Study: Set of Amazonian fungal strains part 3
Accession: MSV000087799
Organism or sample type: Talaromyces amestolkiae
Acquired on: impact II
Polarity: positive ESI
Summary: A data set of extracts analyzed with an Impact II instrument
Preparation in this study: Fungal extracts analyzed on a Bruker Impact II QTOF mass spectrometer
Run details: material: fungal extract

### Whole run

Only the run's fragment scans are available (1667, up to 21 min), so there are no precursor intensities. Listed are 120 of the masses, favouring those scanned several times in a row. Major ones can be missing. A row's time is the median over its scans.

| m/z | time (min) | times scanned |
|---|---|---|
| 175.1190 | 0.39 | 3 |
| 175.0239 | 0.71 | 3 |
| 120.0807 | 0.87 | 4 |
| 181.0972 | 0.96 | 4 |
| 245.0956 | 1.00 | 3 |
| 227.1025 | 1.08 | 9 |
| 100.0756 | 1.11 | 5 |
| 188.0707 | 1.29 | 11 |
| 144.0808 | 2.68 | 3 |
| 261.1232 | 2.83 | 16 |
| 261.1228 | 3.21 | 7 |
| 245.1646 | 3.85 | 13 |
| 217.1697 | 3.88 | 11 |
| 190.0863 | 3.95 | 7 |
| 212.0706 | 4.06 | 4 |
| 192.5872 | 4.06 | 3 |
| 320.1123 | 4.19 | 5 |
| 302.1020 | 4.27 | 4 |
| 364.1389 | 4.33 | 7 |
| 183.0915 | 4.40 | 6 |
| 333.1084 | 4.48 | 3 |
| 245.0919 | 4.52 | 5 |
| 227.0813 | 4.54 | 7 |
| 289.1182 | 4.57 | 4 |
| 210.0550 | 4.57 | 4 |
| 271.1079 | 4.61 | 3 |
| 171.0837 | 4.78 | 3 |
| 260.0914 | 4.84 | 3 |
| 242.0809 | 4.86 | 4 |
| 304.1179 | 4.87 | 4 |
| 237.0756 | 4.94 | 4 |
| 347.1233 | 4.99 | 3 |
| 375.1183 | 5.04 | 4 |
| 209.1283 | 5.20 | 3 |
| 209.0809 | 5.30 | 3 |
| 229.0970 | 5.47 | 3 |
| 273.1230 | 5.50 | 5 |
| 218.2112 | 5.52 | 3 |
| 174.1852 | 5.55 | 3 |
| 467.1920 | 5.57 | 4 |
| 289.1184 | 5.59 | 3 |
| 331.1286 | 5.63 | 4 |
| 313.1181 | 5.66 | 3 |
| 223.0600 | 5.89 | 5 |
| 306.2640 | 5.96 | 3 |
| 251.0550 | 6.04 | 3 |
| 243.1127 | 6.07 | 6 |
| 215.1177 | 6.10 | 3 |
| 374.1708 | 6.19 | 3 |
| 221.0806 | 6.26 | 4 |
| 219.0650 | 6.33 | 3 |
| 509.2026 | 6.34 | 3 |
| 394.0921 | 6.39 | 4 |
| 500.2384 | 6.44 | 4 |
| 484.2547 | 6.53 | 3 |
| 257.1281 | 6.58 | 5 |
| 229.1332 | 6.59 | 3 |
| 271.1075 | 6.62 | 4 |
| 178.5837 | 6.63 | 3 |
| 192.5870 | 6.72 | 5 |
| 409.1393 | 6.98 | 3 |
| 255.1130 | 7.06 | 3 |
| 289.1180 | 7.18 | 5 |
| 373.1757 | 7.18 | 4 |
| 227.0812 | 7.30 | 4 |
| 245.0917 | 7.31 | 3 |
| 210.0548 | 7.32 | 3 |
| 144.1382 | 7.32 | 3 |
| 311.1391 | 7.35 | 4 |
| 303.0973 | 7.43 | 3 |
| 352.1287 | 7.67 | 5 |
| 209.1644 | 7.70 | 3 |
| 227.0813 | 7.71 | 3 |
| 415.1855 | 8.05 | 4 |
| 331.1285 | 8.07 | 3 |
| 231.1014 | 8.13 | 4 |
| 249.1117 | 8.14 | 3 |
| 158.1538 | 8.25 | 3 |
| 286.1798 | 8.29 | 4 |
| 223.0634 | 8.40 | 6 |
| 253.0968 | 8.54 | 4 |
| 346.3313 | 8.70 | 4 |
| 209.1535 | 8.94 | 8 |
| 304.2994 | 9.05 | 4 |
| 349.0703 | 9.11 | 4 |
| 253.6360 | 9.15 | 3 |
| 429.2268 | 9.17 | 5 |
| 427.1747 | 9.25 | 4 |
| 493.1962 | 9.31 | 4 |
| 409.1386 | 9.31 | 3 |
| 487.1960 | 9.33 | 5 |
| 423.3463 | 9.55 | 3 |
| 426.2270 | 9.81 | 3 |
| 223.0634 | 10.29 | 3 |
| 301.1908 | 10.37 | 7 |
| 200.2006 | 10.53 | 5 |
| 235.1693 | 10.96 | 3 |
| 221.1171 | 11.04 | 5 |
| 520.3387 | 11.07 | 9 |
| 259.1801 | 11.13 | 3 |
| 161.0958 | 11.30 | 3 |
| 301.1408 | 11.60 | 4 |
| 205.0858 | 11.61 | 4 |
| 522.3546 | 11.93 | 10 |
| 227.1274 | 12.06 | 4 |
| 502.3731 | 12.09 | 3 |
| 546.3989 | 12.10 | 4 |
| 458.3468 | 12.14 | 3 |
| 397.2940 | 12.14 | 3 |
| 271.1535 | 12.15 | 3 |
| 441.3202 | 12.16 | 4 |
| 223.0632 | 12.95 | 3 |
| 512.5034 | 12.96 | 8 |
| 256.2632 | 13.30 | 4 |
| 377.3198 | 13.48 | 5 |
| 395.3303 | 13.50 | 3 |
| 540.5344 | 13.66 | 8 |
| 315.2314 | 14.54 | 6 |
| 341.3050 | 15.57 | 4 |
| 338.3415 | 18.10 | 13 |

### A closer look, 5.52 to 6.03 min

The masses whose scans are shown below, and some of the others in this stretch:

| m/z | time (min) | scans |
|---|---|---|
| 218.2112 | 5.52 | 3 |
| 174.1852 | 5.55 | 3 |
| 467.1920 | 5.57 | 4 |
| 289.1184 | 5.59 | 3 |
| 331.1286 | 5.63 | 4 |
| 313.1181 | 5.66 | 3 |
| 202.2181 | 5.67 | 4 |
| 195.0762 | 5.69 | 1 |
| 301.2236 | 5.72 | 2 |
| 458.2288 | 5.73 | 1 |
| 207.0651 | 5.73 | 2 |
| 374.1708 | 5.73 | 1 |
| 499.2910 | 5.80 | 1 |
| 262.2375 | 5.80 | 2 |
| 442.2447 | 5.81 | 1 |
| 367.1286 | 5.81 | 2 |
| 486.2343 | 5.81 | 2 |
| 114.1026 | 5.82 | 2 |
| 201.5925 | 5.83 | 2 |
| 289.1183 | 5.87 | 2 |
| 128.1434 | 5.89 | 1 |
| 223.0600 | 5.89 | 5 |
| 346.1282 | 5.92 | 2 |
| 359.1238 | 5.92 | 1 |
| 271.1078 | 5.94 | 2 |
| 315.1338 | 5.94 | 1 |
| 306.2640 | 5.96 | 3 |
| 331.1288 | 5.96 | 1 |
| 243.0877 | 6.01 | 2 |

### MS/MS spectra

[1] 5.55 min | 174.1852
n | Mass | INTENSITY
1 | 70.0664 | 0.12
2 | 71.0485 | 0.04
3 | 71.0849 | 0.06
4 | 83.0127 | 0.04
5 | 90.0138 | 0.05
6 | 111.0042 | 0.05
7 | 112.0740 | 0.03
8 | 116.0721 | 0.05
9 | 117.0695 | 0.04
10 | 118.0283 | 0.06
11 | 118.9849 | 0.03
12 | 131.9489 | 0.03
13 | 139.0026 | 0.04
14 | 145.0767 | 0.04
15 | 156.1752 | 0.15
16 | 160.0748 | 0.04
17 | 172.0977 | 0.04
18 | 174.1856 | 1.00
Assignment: Tentative composition C10H24NO+.

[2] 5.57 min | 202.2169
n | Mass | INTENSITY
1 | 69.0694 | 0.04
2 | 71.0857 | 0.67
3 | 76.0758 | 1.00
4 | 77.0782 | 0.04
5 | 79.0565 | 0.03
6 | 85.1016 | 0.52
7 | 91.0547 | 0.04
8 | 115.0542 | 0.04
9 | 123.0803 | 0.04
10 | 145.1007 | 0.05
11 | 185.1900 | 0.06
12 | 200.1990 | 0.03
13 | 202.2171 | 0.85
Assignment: Likely formula C12H27NO ([M+H]+, ion C12H28NO+). Estimated probability 0.97.
Annotated peaks: 71.0857: C5H11+ (C7H17NO lost) | 76.0758: C3H10NO+ (C9H18 lost) | 85.1016: C6H13+ (C6H15NO lost) | 185.1900: C12H25O+ (NH3 lost) | 202.2171: C12H28NO+ (precursor)

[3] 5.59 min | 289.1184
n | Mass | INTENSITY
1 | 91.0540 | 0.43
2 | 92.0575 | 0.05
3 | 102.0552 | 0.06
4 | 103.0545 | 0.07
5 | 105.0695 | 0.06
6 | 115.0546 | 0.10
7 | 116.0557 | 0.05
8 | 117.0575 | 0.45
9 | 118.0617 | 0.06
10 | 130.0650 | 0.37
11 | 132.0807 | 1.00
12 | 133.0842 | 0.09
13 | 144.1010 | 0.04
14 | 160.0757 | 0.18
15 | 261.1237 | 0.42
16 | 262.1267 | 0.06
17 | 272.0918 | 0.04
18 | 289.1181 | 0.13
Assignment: Tentative composition C15H17N2O4+. Estimated probability 0.66. Likely class: Carboxylic acids and derivatives.
Chance of each structure for C15H16N2O4 [M+H]+: 0.21 CN1C(=O)C2(O)C(O)CCN2C(=O)C1=Cc1ccccc1 | 0.79 not listed
Annotated peaks: 91.0540: C7H7+ (C8H10N2O4 lost) | 102.0552: C4H8NO2+ (C11H9NO2 lost) | 103.0545: C8H7+ (C7H10N2O4 lost) | 105.0695: C8H9+ (C7H8N2O4 lost) | 115.0546: C9H7+ (C6H10N2O4 lost) | 117.0575: C8H7N+• | 130.0650: C9H8N+ (C6H9NO4 lost) | 132.0807: C9H10N+ (C6H7NO4 lost) | 160.0757: C10H10NO+ (C5H7NO3 lost) | 261.1237: C14H17N2O3+ (CO lost) | 289.1181: C15H17N2O4+ (precursor)

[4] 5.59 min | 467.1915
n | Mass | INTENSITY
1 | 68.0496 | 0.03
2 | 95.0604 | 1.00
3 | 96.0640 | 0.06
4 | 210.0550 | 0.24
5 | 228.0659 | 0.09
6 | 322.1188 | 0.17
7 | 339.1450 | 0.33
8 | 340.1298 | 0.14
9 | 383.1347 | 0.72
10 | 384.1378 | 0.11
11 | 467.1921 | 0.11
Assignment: Tentative composition C24H27N4O6+. Estimated probability 0.81.
Annotated peaks: 95.0604: C5H7N2+ | 210.0550: C13H8NO2+ | 228.0659: C13H10NO3+ | 322.1188: C18H16N3O3+ (C6H11NO3 lost) | 339.1450: C18H19N4O3+ (C6H8O3 lost) | 340.1298: C18H18N3O4+ (C6H9NO2 lost) | 383.1347: C19H19N4O5+ (C5H8O lost) | 467.1921: C24H27N4O6+ (precursor)

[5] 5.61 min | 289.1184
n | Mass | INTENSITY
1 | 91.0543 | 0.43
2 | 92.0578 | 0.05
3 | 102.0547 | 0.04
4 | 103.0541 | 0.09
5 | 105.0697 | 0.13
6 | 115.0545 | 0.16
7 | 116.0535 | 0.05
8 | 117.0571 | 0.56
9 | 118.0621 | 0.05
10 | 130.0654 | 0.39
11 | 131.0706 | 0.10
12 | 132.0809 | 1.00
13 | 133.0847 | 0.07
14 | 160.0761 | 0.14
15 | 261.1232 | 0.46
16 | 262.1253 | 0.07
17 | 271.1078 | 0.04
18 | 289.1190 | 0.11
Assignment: Tentative composition C15H17N2O4+. Estimated probability 0.66.
Chance of each structure for C15H16N2O4 [M+H]+: 0.21 CN1C(=O)C2(O)C(O)CCN2C(=O)C1=Cc1ccccc1 | 0.79 not listed
Annotated peaks: 91.0543: C7H7+ (C8H10N2O4 lost) | 103.0541: C8H7+ (C7H10N2O4 lost) | 105.0697: C8H9+ (C7H8N2O4 lost) | 115.0545: C9H7+ (C6H10N2O4 lost) | 117.0571: C8H7N+• | 130.0654: C9H8N+ (C6H9NO4 lost) | 132.0809: C9H10N+ (C6H7NO4 lost) | 160.0761: C10H10NO+ (C5H7NO3 lost) | 261.1232: C14H17N2O3+ (CO lost) | 289.1190: C15H17N2O4+ (precursor)

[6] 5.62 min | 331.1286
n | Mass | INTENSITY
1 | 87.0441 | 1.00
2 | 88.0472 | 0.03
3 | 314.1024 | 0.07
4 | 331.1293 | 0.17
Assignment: Best formula C17H18N2O5 as [M+H]+; not identified further.
Annotated peaks: 87.0441: C4H7O2+ | 314.1024: C17H16NO5+ (NH3 lost) | 331.1293: C17H19N2O5+ (precursor)

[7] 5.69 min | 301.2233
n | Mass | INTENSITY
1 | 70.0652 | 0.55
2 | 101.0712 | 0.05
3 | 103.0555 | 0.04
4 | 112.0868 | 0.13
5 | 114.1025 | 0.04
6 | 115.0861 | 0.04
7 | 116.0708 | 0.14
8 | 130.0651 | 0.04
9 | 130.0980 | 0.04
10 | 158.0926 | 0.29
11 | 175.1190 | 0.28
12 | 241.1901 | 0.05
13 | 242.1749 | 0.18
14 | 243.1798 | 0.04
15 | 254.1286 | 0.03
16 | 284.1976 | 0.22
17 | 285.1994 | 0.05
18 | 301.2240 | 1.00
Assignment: C14H28N4O3, [M+H]+: CCCCCCCC(=O)NC(CCCN=C(N)N)C(=O)O or an isomer (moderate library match).
Annotated peaks: 70.0652: C4H8N+ | 112.0868: C5H10N3+ (C9H19NO3 lost) | 114.1025: C5H12N3+ (C9H17NO3 lost) | 115.0861: C5H11N2O+ (C9H18N2O2 lost) | 116.0708: C5H10NO2+ (C9H19N3O lost) | 130.0980: C5H12N3O+ (C9H17NO2 lost) | 158.0926: C6H12N3O2+ (C8H17NO lost) | 175.1190: C6H15N4O2+ (C8H14O lost) | 241.1901: C13H25N2O2+ (CH4N2O lost) | 242.1749: C13H24NO3+ (CH5N3 lost) | 284.1976: C14H26N3O3+ (NH3 lost) | 301.2240: C14H29N4O3+ (precursor)

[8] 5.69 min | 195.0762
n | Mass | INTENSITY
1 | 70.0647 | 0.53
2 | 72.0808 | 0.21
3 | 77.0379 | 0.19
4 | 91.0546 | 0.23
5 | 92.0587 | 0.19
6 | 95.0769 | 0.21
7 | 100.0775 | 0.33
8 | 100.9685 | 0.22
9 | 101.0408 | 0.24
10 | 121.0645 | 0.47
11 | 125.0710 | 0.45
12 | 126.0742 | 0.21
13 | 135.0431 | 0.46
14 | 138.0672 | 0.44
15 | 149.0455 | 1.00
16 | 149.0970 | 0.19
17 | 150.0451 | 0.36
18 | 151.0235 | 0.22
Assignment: Tentative composition C9H11N2O3+. Much of the strong signal is not assigned to this ion.

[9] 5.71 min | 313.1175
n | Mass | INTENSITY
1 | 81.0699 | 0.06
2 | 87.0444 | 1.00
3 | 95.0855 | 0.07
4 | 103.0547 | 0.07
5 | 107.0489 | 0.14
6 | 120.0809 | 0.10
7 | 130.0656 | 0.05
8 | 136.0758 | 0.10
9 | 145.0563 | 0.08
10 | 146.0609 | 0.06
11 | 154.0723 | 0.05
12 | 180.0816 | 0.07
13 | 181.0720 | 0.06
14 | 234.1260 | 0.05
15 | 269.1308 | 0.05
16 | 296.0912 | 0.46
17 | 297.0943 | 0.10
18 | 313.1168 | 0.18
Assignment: Tentative composition C17H17N2O4+. Estimated probability 0.71.
Annotated peaks: 81.0699: C6H9+ | 87.0444: C4H7O2+ | 95.0855: C7H11+ | 103.0547: C8H7+ | 107.0489: C7H7O+ | 120.0809: C8H10N+ (C9H7NO4 lost) | 130.0656: C9H8N+ (C8H9NO4 lost) | 136.0758: C8H10NO+ (C9H7NO3 lost) | 146.0609: C9H8NO+ (C8H9NO3 lost) | 180.0816: C13H10N+ (C4H7NO4 lost) | 296.0912: C17H14NO4+ (NH3 lost) | 313.1168: C17H17N2O4+ (precursor)

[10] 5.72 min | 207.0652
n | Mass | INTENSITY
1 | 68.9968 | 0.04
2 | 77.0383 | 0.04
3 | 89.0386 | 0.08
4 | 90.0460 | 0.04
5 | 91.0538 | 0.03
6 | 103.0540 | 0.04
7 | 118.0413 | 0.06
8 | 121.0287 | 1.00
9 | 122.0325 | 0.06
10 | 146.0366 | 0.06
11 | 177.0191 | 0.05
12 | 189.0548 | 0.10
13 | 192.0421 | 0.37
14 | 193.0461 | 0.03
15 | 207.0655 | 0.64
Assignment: The ion is C11H11O4+. Estimated probability 1.00.
Annotated peaks: 68.9968: C3HO2+ (C8H10O2 lost) | 89.0386: C7H5+ (C4H6O4 lost) | 121.0287: C7H5O2+ (C4H6O2 lost) | 177.0191: C9H5O4+ (C2H6 lost) | 189.0548: C11H9O3+ (H2O lost) | 192.0421: C10H8O4+• | 207.0655: C11H11O4+ (precursor)

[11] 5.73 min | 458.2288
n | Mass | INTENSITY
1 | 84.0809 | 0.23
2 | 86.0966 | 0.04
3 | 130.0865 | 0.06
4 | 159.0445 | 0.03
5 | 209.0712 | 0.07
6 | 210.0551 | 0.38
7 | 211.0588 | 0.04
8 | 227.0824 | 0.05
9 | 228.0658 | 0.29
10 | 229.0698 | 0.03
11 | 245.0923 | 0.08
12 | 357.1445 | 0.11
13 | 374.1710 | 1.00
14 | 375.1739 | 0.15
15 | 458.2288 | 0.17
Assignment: Small ions: 130.0865 C6H12NO2+, 84.0809 C5H10N+. Ranked ion formulas (unconfirmed): C24H32N3O6+ 0.14.

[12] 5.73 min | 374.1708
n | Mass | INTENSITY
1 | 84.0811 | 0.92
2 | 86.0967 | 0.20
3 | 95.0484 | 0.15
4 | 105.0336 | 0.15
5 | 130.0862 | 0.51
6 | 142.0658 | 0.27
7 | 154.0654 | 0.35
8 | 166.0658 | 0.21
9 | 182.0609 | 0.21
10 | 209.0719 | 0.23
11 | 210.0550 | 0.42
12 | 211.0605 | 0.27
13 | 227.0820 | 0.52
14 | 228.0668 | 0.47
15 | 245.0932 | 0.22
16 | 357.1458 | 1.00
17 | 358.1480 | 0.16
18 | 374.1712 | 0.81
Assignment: Tentative composition C19H24N3O5+. Estimated probability 0.81. Likely class: Carboxylic acids and derivatives.
Annotated peaks: 84.0811: C5H10N+ | 86.0967: C5H12N+ | 95.0484: C6H7O+ | 105.0336: C7H5O+ | 130.0862: C6H12NO2+ | 142.0658: C10H8N+ | 154.0654: C11H8N+ | 166.0658: C12H8N+ | 182.0609: C12H8NO+ (C7H16N2O4 lost) | 209.0719: C13H9N2O+ (C6H15NO4 lost) | 210.0550: C13H8NO2+ (C6H16N2O3 lost) | 211.0605: C10H11O5+ (C9H13N3 lost) | 227.0820: C13H11N2O2+ (C6H13NO3 lost) | 245.0932: C13H13N2O3+ (C6H11NO2 lost) | 357.1458: C19H21N2O5+ (NH3 lost) | 374.1712: C19H24N3O5+ (precursor)

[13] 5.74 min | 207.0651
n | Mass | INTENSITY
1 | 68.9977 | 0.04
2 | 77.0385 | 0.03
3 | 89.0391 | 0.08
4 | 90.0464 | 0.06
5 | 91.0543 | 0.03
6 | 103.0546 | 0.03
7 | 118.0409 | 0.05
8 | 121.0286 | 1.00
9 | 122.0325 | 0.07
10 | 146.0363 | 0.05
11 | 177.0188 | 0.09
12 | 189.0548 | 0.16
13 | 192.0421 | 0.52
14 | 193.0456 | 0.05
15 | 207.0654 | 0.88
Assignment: The ion is C11H11O4+. Estimated probability 1.00.
Annotated peaks: 89.0391: C7H5+ (C4H6O4 lost) | 121.0286: C7H5O2+ (C4H6O2 lost) | 177.0188: C9H5O4+ (C2H6 lost) | 189.0548: C11H9O3+ (H2O lost) | 192.0421: C10H8O4+• | 207.0654: C11H11O4+ (precursor)

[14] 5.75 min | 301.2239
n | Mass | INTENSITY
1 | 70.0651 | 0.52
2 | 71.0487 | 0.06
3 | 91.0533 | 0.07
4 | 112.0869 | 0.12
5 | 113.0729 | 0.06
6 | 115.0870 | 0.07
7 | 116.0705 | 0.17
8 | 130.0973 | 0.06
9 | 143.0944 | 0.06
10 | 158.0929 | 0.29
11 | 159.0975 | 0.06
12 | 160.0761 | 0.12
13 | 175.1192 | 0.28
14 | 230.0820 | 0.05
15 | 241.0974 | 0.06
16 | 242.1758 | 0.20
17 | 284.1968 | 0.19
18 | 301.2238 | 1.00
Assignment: Likely formula C14H28N4O3 ([M+H]+, ion C14H29N4O3+). Estimated probability 0.98.
Chance of each structure for C14H28N4O3 [M+H]+: 0.07 5-(diaminomethylideneamino)-2-(octanoylamino)pentanoic acid, CCCCCCCC(=O)NC(CCCNC(=N)N)C(=O)O (in silico) | 0.04 CCCCCCCC(=O)OC(=O)C(N)CCCN=C(N)N | 0.89 not listed
Annotated peaks: 70.0651: C4H8N+ | 71.0487: C4H7O+ | 91.0533: C7H7+ | 112.0869: C5H10N3+ (C9H19NO3 lost) | 115.0870: C5H11N2O+ (C9H18N2O2 lost) | 116.0705: C5H10NO2+ (C9H19N3O lost) | 130.0973: C5H12N3O+ (C9H17NO2 lost) | 158.0929: C6H12N3O2+ (C8H17NO lost) | 160.0761: C10H10NO+ | 175.1192: C6H15N4O2+ (C8H14O lost) | 242.1758: C13H24NO3+ (CH5N3 lost) | 284.1968: C14H26N3O3+ (NH3 lost) | 301.2238: C14H29N4O3+ (precursor)

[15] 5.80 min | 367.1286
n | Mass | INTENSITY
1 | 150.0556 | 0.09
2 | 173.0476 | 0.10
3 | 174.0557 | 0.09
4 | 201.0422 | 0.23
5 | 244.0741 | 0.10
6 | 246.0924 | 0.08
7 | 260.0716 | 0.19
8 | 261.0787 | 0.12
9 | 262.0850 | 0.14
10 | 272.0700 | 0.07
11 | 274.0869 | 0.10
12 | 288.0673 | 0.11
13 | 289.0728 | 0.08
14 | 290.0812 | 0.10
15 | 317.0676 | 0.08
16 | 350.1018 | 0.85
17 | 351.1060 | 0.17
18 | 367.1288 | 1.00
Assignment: Tentative composition C20H19N2O5+. Estimated probability 0.76.
Annotated peaks: 150.0556: C8H8NO2+ | 173.0476: C10H7NO2+• | 174.0557: C10H8NO2+ (C10H11NO3 lost) | 201.0422: C11H7NO3+• | 244.0741: C14H12O4+• | 246.0924: C17H12NO+ (C3H7NO4 lost) | 260.0716: C17H10NO2+ (C3H9NO3 lost) | 261.0787: C17H11NO2+• | 262.0850: C14H14O5+• | 272.0700: C18H10NO2+ | 274.0869: C18H12NO2+ (C2H7NO3 lost) | 290.0812: C18H12NO3+ (C2H7NO2 lost) | 350.1018: C20H16NO5+ (NH3 lost) | 367.1288: C20H19N2O5+ (precursor)

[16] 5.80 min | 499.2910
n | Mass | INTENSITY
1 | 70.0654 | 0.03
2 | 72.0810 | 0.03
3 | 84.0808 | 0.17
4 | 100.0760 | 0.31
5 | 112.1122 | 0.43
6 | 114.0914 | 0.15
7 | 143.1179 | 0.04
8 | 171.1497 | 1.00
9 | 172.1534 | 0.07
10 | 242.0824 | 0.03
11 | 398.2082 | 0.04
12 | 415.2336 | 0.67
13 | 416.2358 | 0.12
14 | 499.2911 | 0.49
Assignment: Tentative composition C27H39N4O5+. Estimated probability 0.59.
Annotated peaks: 84.0808: C5H10N+ | 100.0760: C5H10NO+ | 112.1122: C7H14N+ | 114.0914: C6H12NO+ | 143.1179: C7H15N2O+ | 171.1497: C9H19N2O+ | 398.2082: C22H28N3O4+ (C5H11NO lost) | 415.2336: C22H31N4O4+ (C5H8O lost) | 499.2911: C27H39N4O5+ (precursor)

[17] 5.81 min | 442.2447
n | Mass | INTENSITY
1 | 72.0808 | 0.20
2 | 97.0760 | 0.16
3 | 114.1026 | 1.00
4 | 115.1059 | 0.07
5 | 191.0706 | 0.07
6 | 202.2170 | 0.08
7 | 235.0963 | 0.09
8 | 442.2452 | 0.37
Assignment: Tentative composition C23H32N5O4+. Estimated probability 0.61.
Annotated peaks: 72.0808: C4H10N+ | 97.0760: C5H9N2+ | 114.1026: C5H12N3+ | 191.0706: C11H11O3+ | 235.0963: C13H15O4+ | 442.2452: C23H32N5O4+ (precursor)

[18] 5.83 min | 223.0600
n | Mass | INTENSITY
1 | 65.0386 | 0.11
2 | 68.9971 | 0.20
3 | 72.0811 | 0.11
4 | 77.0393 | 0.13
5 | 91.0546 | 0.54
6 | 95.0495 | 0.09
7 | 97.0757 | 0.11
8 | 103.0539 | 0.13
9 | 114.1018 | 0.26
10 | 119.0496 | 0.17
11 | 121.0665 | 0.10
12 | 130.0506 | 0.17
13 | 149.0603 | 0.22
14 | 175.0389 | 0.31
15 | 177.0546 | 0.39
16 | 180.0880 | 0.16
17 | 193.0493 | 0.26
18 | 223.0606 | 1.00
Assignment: The ion is C11H11O5+. Estimated probability 1.00.
Annotated peaks: 65.0386: C5H5+ (C6H6O5 lost) | 68.9971: C3HO2+ (C8H10O3 lost) | 77.0393: C6H5+ (C5H6O5 lost) | 91.0546: C7H7+ (C4H4O5 lost) | 95.0495: C6H7O+ (C5H4O4 lost) | 103.0539: C8H7+ (C3H4O5 lost) | 119.0496: C8H7O+ (C3H4O4 lost) | 149.0603: C9H9O2+ (C2H2O3 lost) | 175.0389: C10H7O3+ (CH4O2 lost) | 177.0546: C10H9O3+ (CH2O2 lost) | 193.0493: C10H9O4+ (CH2O lost) | 223.0606: C11H11O5+ (precursor)

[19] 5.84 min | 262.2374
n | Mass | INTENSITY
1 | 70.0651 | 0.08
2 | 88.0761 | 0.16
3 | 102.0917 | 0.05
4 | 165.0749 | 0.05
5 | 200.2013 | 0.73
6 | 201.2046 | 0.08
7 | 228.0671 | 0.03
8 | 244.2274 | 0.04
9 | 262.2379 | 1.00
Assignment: Tentatively 2-[2-(2-hydroxyethoxy)ethyl-octylamino]ethanol, CCCCCCCCN(CCO)CCOCCO (C14H31NO3, [M+H]+). Estimated probability 0.68.
Chance of each structure for C14H31NO3 [M+H]+: 0.68 2-[2-(2-hydroxyethoxy)ethyl-octylamino]ethanol, CCCCCCCCN(CCO)CCOCCO | 0.32 not listed
Annotated peaks: 70.0651: C4H8N+ | 88.0761: C4H10NO+ (C10H22O2 lost) | 102.0917: C5H12NO+ (C9H20O2 lost) | 200.2013: C12H26NO+ (C2H6O2 lost) | 244.2274: C14H30NO2+ (H2O lost) | 262.2379: C14H32NO3+ (precursor)

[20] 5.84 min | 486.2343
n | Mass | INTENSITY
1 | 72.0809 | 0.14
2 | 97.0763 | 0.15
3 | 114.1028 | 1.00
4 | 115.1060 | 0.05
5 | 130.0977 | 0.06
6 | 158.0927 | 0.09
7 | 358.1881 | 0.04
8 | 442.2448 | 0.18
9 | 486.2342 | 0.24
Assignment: Precursor loses CO2 to 442.2448. Small ions: 158.0927 C6H12N3O2+, 130.0977 C5H12N3O+, 114.1028 C5H12N3+, 97.0763 C5H9N2+, 72.0809 C4H10N+. Ranked ion formulas (unconfirmed): C24H32N5O6+ 0.13.

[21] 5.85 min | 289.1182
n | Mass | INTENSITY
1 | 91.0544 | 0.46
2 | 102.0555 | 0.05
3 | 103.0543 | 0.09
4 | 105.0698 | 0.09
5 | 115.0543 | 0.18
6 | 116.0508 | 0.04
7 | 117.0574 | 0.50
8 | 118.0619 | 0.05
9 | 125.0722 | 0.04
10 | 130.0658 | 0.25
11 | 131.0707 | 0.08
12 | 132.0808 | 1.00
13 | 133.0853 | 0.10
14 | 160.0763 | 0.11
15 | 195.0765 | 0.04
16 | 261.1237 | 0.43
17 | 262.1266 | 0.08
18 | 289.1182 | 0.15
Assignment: Tentative composition C15H17N2O4+. Estimated probability 0.66.
Chance of each structure for C15H16N2O4 [M+H]+: 0.21 CN1C(=O)C2(O)C(O)CCN2C(=O)C1=Cc1ccccc1 | 0.79 not listed
Annotated peaks: 91.0544: C7H7+ (C8H10N2O4 lost) | 102.0555: C4H8NO2+ (C11H9NO2 lost) | 103.0543: C8H7+ (C7H10N2O4 lost) | 105.0698: C8H9+ (C7H8N2O4 lost) | 115.0543: C9H7+ (C6H10N2O4 lost) | 117.0574: C8H7N+• | 130.0658: C9H8N+ (C6H9NO4 lost) | 132.0808: C9H10N+ (C6H7NO4 lost) | 160.0763: C10H10NO+ (C5H7NO3 lost) | 261.1237: C14H17N2O3+ (CO lost) | 289.1182: C15H17N2O4+ (precursor)

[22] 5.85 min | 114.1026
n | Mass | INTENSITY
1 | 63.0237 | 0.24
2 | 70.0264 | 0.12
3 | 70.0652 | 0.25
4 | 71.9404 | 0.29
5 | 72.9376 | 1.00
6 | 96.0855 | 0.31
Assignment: Small ions: 70.0652 C4H8N+.

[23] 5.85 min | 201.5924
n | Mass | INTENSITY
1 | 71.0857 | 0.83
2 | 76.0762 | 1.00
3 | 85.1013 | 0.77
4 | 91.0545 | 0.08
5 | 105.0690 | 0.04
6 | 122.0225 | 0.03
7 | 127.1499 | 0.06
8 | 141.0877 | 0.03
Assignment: Not annotated.

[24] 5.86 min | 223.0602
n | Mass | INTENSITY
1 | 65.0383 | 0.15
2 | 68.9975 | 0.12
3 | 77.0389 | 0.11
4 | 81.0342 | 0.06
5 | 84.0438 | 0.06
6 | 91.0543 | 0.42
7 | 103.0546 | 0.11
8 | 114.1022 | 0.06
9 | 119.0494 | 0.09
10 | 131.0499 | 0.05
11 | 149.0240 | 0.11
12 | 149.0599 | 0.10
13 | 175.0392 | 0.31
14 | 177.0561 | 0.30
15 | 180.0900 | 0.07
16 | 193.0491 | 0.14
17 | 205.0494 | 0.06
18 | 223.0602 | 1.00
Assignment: Likely formula C11H10O5 ([M+H]+, ion C11H11O5+). Estimated probability 0.91.
Annotated peaks: 65.0383: C5H5+ (C6H6O5 lost) | 68.9975: C3HO2+ (C8H10O3 lost) | 77.0389: C6H5+ (C5H6O5 lost) | 81.0342: C5H5O+ (C6H6O4 lost) | 91.0543: C7H7+ (C4H4O5 lost) | 103.0546: C8H7+ (C3H4O5 lost) | 119.0494: C8H7O+ (C3H4O4 lost) | 131.0499: C9H7O+ (C2H4O4 lost) | 149.0240: C8H5O3+ (C3H6O2 lost) | 149.0599: C9H9O2+ (C2H2O3 lost) | 175.0392: C10H7O3+ (CH4O2 lost) | 193.0491: C10H9O4+ (CH2O lost) | 205.0494: C11H9O4+ (H2O lost) | 223.0602: C11H11O5+ (precursor)

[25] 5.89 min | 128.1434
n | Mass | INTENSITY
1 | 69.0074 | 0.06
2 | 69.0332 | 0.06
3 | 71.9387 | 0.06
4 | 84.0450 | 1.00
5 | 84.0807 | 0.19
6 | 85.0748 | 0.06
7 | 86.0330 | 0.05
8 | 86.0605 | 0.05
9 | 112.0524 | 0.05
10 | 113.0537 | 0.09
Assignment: Tentative composition C8H18N+. Much of the strong signal is not assigned to this ion.

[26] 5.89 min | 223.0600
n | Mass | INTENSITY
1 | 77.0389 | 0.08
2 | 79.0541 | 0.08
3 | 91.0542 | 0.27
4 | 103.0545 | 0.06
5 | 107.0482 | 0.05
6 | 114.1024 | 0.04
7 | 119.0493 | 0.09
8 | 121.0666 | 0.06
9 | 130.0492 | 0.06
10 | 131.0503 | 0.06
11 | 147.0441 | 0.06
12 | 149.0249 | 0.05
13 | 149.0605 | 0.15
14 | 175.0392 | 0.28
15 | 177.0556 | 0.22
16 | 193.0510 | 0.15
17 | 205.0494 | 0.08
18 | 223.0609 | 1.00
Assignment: Likely formula C11H10O5 ([M+H]+, ion C11H11O5+). Estimated probability 0.93.
Annotated peaks: 77.0389: C6H5+ (C5H6O5 lost) | 79.0541: C6H7+ (C5H4O5 lost) | 91.0542: C7H7+ (C4H4O5 lost) | 103.0545: C8H7+ (C3H4O5 lost) | 107.0482: C7H7O+ (C4H4O4 lost) | 119.0493: C8H7O+ (C3H4O4 lost) | 147.0441: C9H7O2+ (C2H4O3 lost) | 149.0605: C9H9O2+ (C2H2O3 lost) | 175.0392: C10H7O3+ (CH4O2 lost) | 177.0556: C10H9O3+ (CH2O2 lost) | 205.0494: C11H9O4+ (H2O lost) | 223.0609: C11H11O5+ (precursor)

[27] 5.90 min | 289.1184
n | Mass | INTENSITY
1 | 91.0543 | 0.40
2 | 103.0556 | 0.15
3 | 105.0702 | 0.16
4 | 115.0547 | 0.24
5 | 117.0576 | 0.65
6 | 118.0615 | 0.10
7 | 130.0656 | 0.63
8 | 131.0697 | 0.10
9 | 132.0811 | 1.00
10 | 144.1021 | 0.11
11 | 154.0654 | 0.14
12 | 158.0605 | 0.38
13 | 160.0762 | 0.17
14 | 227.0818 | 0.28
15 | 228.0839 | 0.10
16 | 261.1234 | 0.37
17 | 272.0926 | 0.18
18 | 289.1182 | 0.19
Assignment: Tentative composition C15H17N2O4+. Estimated probability 0.66.
Chance of each structure for C15H16N2O4 [M+H]+: 0.21 CN1C(=O)C2(O)C(O)CCN2C(=O)C1=Cc1ccccc1 | 0.79 not listed
Annotated peaks: 91.0543: C7H7+ (C8H10N2O4 lost) | 105.0702: C8H9+ (C7H8N2O4 lost) | 115.0547: C9H7+ (C6H10N2O4 lost) | 117.0576: C8H7N+• | 130.0656: C9H8N+ (C6H9NO4 lost) | 132.0811: C9H10N+ (C6H7NO4 lost) | 154.0654: C11H8N+ (C4H9NO4 lost) | 158.0605: C10H8NO+ (C5H9NO3 lost) | 160.0762: C10H10NO+ (C5H7NO3 lost) | 227.0818: C13H11N2O2+ (C2H6O2 lost) | 261.1234: C14H17N2O3+ (CO lost) | 272.0926: C15H14NO4+ (NH3 lost) | 289.1182: C15H17N2O4+ (precursor)

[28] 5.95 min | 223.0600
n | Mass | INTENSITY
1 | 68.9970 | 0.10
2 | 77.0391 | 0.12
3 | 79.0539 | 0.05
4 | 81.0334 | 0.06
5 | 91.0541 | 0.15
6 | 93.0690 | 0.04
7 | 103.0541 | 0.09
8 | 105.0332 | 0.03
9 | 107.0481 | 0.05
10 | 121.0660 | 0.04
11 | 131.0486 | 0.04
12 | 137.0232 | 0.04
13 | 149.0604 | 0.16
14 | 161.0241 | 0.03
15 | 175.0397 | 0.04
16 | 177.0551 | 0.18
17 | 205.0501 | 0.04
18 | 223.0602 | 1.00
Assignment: Likely formula C11H10O5 ([M+H]+, ion C11H11O5+). Estimated probability 0.95.
Annotated peaks: 68.9970: C3HO2+ (C8H10O3 lost) | 77.0391: C6H5+ (C5H6O5 lost) | 79.0539: C6H7+ (C5H4O5 lost) | 81.0334: C5H5O+ (C6H6O4 lost) | 91.0541: C7H7+ (C4H4O5 lost) | 93.0690: C7H9+ (C4H2O5 lost) | 103.0541: C8H7+ (C3H4O5 lost) | 105.0332: C7H5O+ (C4H6O4 lost) | 131.0486: C9H7O+ (C2H4O4 lost) | 137.0232: C7H5O3+ (C4H6O2 lost) | 149.0604: C9H9O2+ (C2H2O3 lost) | 161.0241: C9H5O3+ (C2H6O2 lost) | 175.0397: C10H7O3+ (CH4O2 lost) | 177.0551: C10H9O3+ (CH2O2 lost) | 205.0501: C11H9O4+ (H2O lost) | 223.0602: C11H11O5+ (precursor)

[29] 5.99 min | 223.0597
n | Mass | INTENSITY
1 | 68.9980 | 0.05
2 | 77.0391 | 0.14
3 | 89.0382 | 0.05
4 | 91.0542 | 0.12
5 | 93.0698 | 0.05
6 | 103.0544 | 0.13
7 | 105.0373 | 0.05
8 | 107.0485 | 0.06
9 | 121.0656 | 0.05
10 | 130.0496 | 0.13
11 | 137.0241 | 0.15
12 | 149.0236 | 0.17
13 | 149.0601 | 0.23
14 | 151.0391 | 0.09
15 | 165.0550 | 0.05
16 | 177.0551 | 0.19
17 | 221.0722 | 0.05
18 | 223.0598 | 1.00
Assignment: Likely formula C11H10O5 ([M+H]+, ion C11H11O5+). Estimated probability 0.96.
Annotated peaks: 68.9980: C3HO2+ (C8H10O3 lost) | 77.0391: C6H5+ (C5H6O5 lost) | 89.0382: C7H5+ (C4H6O5 lost) | 91.0542: C7H7+ (C4H4O5 lost) | 93.0698: C7H9+ (C4H2O5 lost) | 103.0544: C8H7+ (C3H4O5 lost) | 107.0485: C7H7O+ (C4H4O4 lost) | 121.0656: C8H9O+ (C3H2O4 lost) | 137.0241: C7H5O3+ (C4H6O2 lost) | 149.0236: C8H5O3+ (C3H6O2 lost) | 149.0601: C9H9O2+ (C2H2O3 lost) | 151.0391: C8H7O3+ (C3H4O2 lost) | 165.0550: C9H9O3+ (C2H2O2 lost) | 177.0551: C10H9O3+ (CH2O2 lost) | 223.0598: C11H11O5+ (precursor)

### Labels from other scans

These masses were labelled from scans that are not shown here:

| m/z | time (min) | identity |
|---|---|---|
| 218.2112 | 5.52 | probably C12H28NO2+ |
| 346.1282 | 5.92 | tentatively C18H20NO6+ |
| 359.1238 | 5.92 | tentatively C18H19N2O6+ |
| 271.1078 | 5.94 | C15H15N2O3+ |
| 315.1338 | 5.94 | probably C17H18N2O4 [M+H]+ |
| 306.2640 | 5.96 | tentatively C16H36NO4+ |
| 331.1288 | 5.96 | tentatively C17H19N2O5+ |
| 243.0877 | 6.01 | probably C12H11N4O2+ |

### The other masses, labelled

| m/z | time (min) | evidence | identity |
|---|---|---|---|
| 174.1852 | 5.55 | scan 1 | tentatively C10H24NO+ |
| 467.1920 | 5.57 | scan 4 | tentatively C24H27N4O6+ |
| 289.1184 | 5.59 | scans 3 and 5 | tentatively C15H17N2O4+ |
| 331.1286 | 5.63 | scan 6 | probably C17H18N2O5 [M+H]+ |
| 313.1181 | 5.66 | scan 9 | tentatively C17H17N2O4+ |
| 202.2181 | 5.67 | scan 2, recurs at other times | probably C12H27NO [M+H]+ (perhaps background, or a peak's tail) |
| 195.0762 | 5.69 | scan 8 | tentatively C9H11N2O3+ (the spectrum may be mixed) |
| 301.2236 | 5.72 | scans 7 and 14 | tentatively CCCCCCCC(=O)NC(CCCN=C(N)N)C(=O)O or an isomer, C14H28N4O3 [M+H]+ |
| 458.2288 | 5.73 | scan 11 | no label |
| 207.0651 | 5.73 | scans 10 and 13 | C11H11O4+ |
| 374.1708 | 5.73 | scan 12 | tentatively C19H24N3O5+ |
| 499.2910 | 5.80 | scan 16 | tentatively C27H39N4O5+ |
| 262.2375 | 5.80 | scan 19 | tentatively 2-[2-(2-hydroxyethoxy)ethyl-octylamino]ethanol, C14H31NO3 [M+H]+, usually a lab contaminant |
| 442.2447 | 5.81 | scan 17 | tentatively C23H32N5O4+ |
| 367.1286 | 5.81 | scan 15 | tentatively C20H19N2O5+ |
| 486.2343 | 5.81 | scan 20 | no label |
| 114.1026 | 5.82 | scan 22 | no label |
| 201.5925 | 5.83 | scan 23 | no label |
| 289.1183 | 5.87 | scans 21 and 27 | tentatively C15H17N2O4+ |
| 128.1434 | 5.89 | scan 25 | tentatively C8H18N+ (the spectrum may be mixed) |
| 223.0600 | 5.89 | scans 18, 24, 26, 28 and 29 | probably C11H10O5 [M+H]+ |